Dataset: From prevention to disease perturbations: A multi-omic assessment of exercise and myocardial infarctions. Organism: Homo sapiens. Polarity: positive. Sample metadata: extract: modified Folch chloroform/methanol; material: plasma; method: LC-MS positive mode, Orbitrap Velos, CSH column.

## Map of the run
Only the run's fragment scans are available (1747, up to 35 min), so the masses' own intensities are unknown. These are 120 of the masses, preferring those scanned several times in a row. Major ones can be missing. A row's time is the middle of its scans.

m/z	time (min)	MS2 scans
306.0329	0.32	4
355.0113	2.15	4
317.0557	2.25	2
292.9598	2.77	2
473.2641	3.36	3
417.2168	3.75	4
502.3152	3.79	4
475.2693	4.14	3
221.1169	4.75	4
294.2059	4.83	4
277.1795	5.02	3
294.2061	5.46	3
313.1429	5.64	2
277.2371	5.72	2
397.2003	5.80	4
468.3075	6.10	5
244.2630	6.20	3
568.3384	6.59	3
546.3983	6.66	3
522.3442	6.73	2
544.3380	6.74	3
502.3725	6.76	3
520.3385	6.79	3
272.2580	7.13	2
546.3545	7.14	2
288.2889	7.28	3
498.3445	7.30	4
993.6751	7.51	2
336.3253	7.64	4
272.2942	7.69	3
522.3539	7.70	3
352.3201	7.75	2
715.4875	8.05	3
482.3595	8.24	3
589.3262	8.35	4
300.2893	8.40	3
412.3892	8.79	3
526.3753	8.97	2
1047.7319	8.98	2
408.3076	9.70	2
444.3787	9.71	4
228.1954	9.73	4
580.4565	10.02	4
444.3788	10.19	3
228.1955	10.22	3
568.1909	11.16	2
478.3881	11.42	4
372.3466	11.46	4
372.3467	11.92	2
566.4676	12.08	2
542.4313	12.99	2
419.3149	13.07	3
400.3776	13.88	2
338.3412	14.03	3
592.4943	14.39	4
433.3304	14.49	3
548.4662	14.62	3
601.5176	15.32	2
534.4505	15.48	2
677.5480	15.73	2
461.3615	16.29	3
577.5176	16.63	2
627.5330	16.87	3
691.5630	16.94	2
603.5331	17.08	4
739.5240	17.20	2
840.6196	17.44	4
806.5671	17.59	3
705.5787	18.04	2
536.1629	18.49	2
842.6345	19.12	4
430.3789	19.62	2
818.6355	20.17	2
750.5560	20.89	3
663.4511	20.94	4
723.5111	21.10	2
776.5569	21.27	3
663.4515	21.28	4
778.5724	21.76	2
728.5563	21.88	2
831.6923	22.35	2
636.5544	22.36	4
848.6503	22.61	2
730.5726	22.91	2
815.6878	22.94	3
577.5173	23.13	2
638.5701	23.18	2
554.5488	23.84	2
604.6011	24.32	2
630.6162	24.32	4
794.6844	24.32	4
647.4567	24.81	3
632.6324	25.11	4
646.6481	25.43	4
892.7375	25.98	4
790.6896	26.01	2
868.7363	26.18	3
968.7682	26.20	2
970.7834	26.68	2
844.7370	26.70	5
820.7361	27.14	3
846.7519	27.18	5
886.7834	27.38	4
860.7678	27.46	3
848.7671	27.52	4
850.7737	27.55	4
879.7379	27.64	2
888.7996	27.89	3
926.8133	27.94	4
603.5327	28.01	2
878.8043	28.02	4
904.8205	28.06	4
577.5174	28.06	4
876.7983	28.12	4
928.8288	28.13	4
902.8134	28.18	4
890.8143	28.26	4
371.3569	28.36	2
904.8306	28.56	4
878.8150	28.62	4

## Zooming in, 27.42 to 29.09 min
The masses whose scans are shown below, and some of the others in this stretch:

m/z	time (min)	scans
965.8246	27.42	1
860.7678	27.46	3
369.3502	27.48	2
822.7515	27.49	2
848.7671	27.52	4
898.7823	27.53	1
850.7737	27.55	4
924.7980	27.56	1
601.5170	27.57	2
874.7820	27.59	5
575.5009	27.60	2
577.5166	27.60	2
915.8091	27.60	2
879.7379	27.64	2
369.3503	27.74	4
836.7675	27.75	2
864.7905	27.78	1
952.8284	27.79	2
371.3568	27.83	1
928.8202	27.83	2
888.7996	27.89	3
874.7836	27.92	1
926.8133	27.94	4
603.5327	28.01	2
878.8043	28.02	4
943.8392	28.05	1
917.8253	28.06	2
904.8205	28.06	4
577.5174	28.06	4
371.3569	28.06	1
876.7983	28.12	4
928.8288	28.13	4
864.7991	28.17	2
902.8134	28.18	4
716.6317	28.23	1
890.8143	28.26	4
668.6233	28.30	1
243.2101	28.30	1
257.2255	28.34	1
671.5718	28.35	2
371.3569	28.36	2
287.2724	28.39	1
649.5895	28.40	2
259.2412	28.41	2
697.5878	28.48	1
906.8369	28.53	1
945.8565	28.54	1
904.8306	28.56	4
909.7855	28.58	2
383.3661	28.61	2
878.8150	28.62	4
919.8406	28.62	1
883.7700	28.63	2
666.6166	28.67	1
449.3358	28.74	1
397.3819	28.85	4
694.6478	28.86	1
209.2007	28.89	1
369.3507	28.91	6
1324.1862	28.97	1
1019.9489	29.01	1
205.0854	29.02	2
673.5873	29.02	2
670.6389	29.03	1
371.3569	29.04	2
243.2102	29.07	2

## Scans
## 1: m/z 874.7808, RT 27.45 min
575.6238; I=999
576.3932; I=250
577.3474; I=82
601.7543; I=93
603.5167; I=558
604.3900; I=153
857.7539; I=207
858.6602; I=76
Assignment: Ion formula probably C55H104NO6+. A better scan would help confirm this.

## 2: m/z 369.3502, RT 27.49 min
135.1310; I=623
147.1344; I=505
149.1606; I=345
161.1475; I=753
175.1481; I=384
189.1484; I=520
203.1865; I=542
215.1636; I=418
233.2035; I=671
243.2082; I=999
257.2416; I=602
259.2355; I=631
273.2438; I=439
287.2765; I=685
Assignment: The ion is C27H45+. A better scan would help confirm this. Much of the strong signal is not assigned to this ion.

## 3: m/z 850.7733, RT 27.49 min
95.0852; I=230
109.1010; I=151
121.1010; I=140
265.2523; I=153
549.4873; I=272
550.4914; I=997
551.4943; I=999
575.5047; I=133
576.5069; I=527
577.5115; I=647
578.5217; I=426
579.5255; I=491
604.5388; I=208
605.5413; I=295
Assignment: The ion is C53H102NO6+. The selected precursor is its M+2 isotope peak.

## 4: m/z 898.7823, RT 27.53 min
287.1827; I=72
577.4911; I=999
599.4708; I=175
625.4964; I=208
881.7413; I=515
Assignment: Ion formula probably C57H104NO6+. Much of the strong signal is not assigned to this ion.

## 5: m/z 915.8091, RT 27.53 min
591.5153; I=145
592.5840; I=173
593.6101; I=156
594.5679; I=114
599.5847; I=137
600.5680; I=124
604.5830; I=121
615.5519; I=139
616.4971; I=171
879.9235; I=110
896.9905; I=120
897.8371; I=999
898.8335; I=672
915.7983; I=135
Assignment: Ion formula probably C57H107N2O6+. Another ion of the same compound would help confirm this.

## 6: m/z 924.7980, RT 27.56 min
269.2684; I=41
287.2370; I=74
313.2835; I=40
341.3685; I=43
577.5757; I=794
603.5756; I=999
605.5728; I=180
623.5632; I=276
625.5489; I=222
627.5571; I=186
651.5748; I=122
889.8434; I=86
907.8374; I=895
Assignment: Ion formula probably C59H106NO6+.

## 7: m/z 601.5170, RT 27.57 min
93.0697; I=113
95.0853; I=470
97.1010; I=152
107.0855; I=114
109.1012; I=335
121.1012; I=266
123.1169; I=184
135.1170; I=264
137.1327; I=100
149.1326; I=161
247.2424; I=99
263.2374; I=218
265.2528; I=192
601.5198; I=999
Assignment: Ion formula probably C39H69O4+.
Peak assignments:
601.5198 precursor
265.2528 C18H33O+
263.2374 C18H31O+
247.2424 C18H31+
149.1326 C11H17+
137.1327 C10H17+
135.1170 C10H15+
123.1169 C9H15+
121.1012 C9H13+
109.1012 C8H13+
107.0855 C8H11+
97.1010 C7H13+
95.0853 C7H11+
93.0697 C7H9+

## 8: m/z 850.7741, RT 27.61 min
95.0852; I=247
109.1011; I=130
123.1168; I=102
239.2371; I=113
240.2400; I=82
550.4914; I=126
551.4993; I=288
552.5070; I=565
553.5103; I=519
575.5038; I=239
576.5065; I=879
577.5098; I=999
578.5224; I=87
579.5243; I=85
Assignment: The ion is C53H102NO6+. The selected precursor is its M+2 isotope peak.

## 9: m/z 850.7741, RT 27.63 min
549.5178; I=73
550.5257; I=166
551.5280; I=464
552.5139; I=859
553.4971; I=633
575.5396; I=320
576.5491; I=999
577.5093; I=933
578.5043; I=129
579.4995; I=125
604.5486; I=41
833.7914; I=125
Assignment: The ion is C53H102NO6+. The selected precursor is its M+2 isotope peak.

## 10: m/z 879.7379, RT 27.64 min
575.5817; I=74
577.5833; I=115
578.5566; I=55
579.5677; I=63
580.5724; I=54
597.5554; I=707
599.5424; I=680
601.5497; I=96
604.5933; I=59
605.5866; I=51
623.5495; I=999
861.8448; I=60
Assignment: The ion is C55H100NaO6+. A better scan would help confirm this.

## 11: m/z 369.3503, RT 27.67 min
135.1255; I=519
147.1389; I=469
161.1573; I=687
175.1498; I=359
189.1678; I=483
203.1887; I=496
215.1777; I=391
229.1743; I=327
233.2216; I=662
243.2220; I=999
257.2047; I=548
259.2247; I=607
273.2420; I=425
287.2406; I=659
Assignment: The ion is C27H45+. A better scan would help confirm this. Much of the strong signal is not assigned to this ion.

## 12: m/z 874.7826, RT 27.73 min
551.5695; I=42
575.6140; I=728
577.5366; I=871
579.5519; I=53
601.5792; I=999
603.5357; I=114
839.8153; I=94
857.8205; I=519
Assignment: Ion formula probably C55H104NO6+. Likely class: Glycerolipids.
Peak assignments:
603.5357 C39H71O4+
601.5792 C40H75NO2+•
575.6140 C40H79O+

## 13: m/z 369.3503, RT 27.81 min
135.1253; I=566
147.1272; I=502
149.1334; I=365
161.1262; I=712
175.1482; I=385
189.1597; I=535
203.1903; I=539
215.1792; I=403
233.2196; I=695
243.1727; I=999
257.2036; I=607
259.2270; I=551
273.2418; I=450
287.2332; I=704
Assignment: Ion formula probably C27H45+. A better scan would help confirm this. Much of the strong signal is not assigned to this ion.

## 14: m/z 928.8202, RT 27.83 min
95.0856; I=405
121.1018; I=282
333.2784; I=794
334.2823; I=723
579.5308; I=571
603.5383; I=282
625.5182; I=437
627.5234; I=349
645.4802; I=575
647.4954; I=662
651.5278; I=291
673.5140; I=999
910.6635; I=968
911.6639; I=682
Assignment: Ion formula probably C59H108NO6+. The selected precursor is its M+2 isotope peak.

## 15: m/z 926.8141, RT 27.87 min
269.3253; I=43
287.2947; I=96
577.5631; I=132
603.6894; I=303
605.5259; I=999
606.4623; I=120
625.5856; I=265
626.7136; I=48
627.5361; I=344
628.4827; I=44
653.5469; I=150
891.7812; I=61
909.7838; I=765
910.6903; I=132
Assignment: The ion is C59H108NO6+. A better scan would help confirm this.

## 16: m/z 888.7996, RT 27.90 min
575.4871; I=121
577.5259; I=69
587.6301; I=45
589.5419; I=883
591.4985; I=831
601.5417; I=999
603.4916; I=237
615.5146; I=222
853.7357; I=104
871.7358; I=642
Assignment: Ion formula probably C56H106NO6+.
Peak assignments:
601.5417 C36H73O6+
591.4985 C37H67O5+

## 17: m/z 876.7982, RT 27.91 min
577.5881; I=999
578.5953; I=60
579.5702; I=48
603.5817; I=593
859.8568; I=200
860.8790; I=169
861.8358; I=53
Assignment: Ion formula probably C55H106NO6+. A better scan would help confirm this.

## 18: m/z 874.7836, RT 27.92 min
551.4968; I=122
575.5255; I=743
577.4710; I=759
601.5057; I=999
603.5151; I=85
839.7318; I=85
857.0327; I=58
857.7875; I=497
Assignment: Ion formula probably C55H104NO6+.
Peak assignments:
601.5057 C38H67NO4+•
577.4710 C35H63NO5+•
575.5255 C34H71O6+

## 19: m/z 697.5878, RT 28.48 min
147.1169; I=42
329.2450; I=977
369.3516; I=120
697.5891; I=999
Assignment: Ion C47H78NaO2+, likely [M+Na]+ of C47H78O2; structure open. Likely class: Steroids and steroid derivatives.
Peak assignments:
697.5891 precursor
369.3516 C27H45+
329.2450 C20H34NaO2+
147.1169 C11H15+

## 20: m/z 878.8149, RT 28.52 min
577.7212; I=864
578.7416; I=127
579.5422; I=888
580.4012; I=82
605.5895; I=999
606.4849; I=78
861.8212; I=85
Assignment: The ion is C55H108NO6+.

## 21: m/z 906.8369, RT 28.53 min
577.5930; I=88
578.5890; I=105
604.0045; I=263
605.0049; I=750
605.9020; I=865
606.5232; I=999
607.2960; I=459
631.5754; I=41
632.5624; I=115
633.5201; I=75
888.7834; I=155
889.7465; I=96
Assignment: The ion is C57H110NO6+. The selected precursor is its M+2 isotope peak.

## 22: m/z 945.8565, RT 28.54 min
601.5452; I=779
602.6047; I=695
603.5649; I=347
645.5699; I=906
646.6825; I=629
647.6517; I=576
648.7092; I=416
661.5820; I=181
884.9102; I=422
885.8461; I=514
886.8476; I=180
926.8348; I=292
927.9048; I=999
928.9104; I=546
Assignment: Ion formula probably C59H113N2O6+. Another ion of the same compound would help confirm this.

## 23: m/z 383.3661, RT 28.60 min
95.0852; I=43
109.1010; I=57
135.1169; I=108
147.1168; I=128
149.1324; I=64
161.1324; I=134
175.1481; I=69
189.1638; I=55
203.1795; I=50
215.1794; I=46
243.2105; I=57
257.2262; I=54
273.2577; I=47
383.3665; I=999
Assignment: The ion is C28H47+. Likely class: Steroids and steroid derivatives.
Peak assignments:
383.3665 precursor
273.2577 C20H33+
257.2262 C19H29+
243.2105 C18H27+
215.1794 C16H23+
203.1795 C15H23+
189.1638 C14H21+
175.1481 C13H19+
161.1324 C12H17+
149.1324 C11H17+
147.1168 C11H15+
135.1169 C10H15+
109.1010 C8H13+
95.0852 C7H11+

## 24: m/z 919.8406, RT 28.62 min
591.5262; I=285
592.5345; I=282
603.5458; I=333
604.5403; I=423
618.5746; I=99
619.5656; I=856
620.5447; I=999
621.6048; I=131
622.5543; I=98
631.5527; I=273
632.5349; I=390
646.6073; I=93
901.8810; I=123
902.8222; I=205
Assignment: Ion formula probably C57H111N2O6+. A better scan would help confirm this.
Peak assignments:
632.5349 C40H72O5+•
631.5527 C40H73NO4+•
619.5656 C40H75O4+
603.5458 C38H71N2O3+

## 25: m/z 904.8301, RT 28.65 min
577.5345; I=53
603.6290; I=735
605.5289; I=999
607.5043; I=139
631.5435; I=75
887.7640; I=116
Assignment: The ion is C57H110NO6+. A better scan would help confirm this. Much of the strong signal is not assigned to this ion.

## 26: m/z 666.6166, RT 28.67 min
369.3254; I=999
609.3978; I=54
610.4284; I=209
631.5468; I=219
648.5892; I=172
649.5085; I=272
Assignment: The ion is C45H80NO2+. A better scan would help confirm this. Much of the strong signal is not assigned to this ion.

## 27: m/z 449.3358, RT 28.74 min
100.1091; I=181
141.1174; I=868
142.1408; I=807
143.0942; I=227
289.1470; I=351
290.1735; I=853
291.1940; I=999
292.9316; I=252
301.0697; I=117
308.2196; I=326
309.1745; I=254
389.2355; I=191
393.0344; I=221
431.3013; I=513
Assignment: Ion formula probably C26H45N2O4+.

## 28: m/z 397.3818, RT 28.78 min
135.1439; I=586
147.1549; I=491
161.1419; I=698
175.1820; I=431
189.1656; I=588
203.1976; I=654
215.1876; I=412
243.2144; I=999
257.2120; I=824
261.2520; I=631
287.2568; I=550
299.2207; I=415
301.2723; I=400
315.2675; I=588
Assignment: Ion formula probably C29H49+. A better scan would help confirm this. Much of the strong signal is not assigned to this ion.

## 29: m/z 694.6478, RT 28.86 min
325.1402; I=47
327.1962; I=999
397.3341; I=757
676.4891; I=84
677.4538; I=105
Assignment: Ion formula probably C47H84NO2+. A better scan would help confirm this.

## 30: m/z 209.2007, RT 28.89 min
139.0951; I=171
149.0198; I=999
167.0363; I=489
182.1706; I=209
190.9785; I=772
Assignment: The ion is C13H25N2+. A better scan would help confirm this. Much of the strong signal is not assigned to this ion.

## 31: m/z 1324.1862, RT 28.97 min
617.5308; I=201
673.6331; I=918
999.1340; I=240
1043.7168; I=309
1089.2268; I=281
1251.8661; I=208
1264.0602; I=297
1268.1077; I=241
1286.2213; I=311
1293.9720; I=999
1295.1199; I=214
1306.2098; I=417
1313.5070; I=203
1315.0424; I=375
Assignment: The ion is C90H156NaO4+. Another ion of the same compound would help confirm this.

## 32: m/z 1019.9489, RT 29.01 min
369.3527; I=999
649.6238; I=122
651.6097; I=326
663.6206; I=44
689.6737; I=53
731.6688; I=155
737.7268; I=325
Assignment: Ion C72H123O2+, likely [M+H]+ of C72H122O2; structure open. A better scan would help confirm this.
Peak assignments:
731.6688 C51H87O2+
651.6097 C45H79O2+
369.3527 C27H45+
Candidates for C72H122O2 [M+H]+, with the chance of each:
CC(C)CCCC(C)C1CCC2C3CC=C4CC(CCCCCCCCC=CCCCCCCCC(=O)OC5CCC6(C)C(=CCC7C6CCC6(C)C(C(C)CCCC(C)C)CCC76)C5)CCC4(C)C3CCC12C, p=0.25
other, p=0.75

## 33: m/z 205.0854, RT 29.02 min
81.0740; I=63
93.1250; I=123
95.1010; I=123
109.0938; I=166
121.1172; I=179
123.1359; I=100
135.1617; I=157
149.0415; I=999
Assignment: Ion formula probably C12H13O3+. Much of the strong signal is not assigned to this ion.

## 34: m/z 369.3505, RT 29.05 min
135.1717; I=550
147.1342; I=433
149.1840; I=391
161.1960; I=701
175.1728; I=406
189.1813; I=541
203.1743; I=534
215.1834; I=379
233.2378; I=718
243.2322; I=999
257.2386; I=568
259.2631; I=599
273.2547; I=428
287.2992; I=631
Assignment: The ion is C27H45+. A better scan would help confirm this. Much of the strong signal is not assigned to this ion.

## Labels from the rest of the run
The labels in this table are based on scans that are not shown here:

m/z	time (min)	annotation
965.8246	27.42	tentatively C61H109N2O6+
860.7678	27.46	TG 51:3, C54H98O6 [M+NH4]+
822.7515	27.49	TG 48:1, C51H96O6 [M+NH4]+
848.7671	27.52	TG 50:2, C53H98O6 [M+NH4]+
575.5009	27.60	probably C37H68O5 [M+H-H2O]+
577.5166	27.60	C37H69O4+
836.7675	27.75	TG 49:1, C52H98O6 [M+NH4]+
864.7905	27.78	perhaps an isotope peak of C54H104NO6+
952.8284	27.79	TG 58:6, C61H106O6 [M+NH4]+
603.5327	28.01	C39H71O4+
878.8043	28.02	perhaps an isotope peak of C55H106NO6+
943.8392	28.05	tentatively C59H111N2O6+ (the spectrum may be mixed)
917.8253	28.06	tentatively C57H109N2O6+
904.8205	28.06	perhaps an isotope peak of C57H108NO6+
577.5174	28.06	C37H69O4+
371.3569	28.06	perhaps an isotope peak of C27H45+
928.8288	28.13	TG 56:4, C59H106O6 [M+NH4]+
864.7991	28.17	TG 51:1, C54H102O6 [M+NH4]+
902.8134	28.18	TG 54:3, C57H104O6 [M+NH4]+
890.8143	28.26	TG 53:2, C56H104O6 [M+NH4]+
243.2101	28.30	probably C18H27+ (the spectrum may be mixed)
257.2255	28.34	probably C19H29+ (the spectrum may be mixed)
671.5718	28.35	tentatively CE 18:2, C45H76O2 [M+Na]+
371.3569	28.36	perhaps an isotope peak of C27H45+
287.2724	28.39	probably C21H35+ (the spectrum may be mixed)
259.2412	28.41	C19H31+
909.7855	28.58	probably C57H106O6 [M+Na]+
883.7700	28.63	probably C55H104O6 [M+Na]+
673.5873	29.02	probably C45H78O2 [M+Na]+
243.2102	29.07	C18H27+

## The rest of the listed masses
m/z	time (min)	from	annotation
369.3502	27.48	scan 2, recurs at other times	probably C27H45+ (the spectrum may be mixed) (perhaps background, or a peak's tail)
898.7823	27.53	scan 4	tentatively C57H104NO6+ (the spectrum may be mixed)
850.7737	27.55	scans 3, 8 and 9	perhaps an isotope peak of C53H102NO6+
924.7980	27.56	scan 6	tentatively C59H106NO6+
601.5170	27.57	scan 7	tentatively C39H69O4+
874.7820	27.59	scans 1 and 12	tentatively C55H104NO6+
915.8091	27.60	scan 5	tentatively C57H107N2O6+
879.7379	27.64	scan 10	probably C55H100NaO6+
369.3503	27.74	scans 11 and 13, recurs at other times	probably C27H45+ (the spectrum may be mixed) (perhaps background, or a peak's tail)
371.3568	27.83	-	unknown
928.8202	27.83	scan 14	perhaps an isotope peak of C59H108NO6+
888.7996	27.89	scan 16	tentatively C56H106NO6+
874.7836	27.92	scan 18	tentatively C55H104NO6+
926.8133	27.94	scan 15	probably C59H108NO6+
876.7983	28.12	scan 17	tentatively C55H106NO6+
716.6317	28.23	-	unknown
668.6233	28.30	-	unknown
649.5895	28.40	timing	probably [M+H]+ of the molecule that gives 671.5718 (tentatively CE 18:2)
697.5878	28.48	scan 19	probably C47H78O2 [M+Na]+
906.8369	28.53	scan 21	perhaps an isotope peak of C57H110NO6+
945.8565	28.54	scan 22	tentatively C59H113N2O6+
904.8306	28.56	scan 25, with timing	probably [M+NH4]+ of the molecule that gives 909.7855 (C57H106O6)
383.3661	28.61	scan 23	C28H47+
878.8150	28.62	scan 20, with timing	probably [M+NH4]+ of the molecule that gives 883.7700 (C55H104O6)
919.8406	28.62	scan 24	tentatively C57H111N2O6+
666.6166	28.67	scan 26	probably C45H80NO2+ (the spectrum may be mixed)
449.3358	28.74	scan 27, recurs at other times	tentatively C26H45N2O4+ (perhaps background, or a peak's tail)
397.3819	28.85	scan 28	tentatively C29H49+ (the spectrum may be mixed)
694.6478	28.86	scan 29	tentatively C47H84NO2+
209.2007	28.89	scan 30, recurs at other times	probably C13H25N2+ (the spectrum may be mixed) (perhaps background, or a peak's tail)
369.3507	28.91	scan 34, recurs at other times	probably C27H45+ (the spectrum may be mixed) (perhaps background, or a peak's tail)
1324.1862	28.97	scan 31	probably C90H156NaO4+
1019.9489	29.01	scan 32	probably C72H122O2 [M+H]+
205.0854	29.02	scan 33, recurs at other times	tentatively C12H13O3+ (the spectrum may be mixed) (perhaps background, or a peak's tail)
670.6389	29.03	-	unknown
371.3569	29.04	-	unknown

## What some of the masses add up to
- At 28.35 min, 2 masses probably come from one molecule, tentatively CE 18:2 (C45H76O2): 671.5718 [M+Na]+ and 649.5895 [M+H]+.
- At 28.58 min, 2 masses probably come from one molecule, C57H106O6: 909.7855 [M+Na]+ and 904.8306 [M+NH4]+.
- At 28.63 min, 2 masses probably come from one molecule, C55H104O6: 883.7700 [M+Na]+ and 878.8150 [M+NH4]+.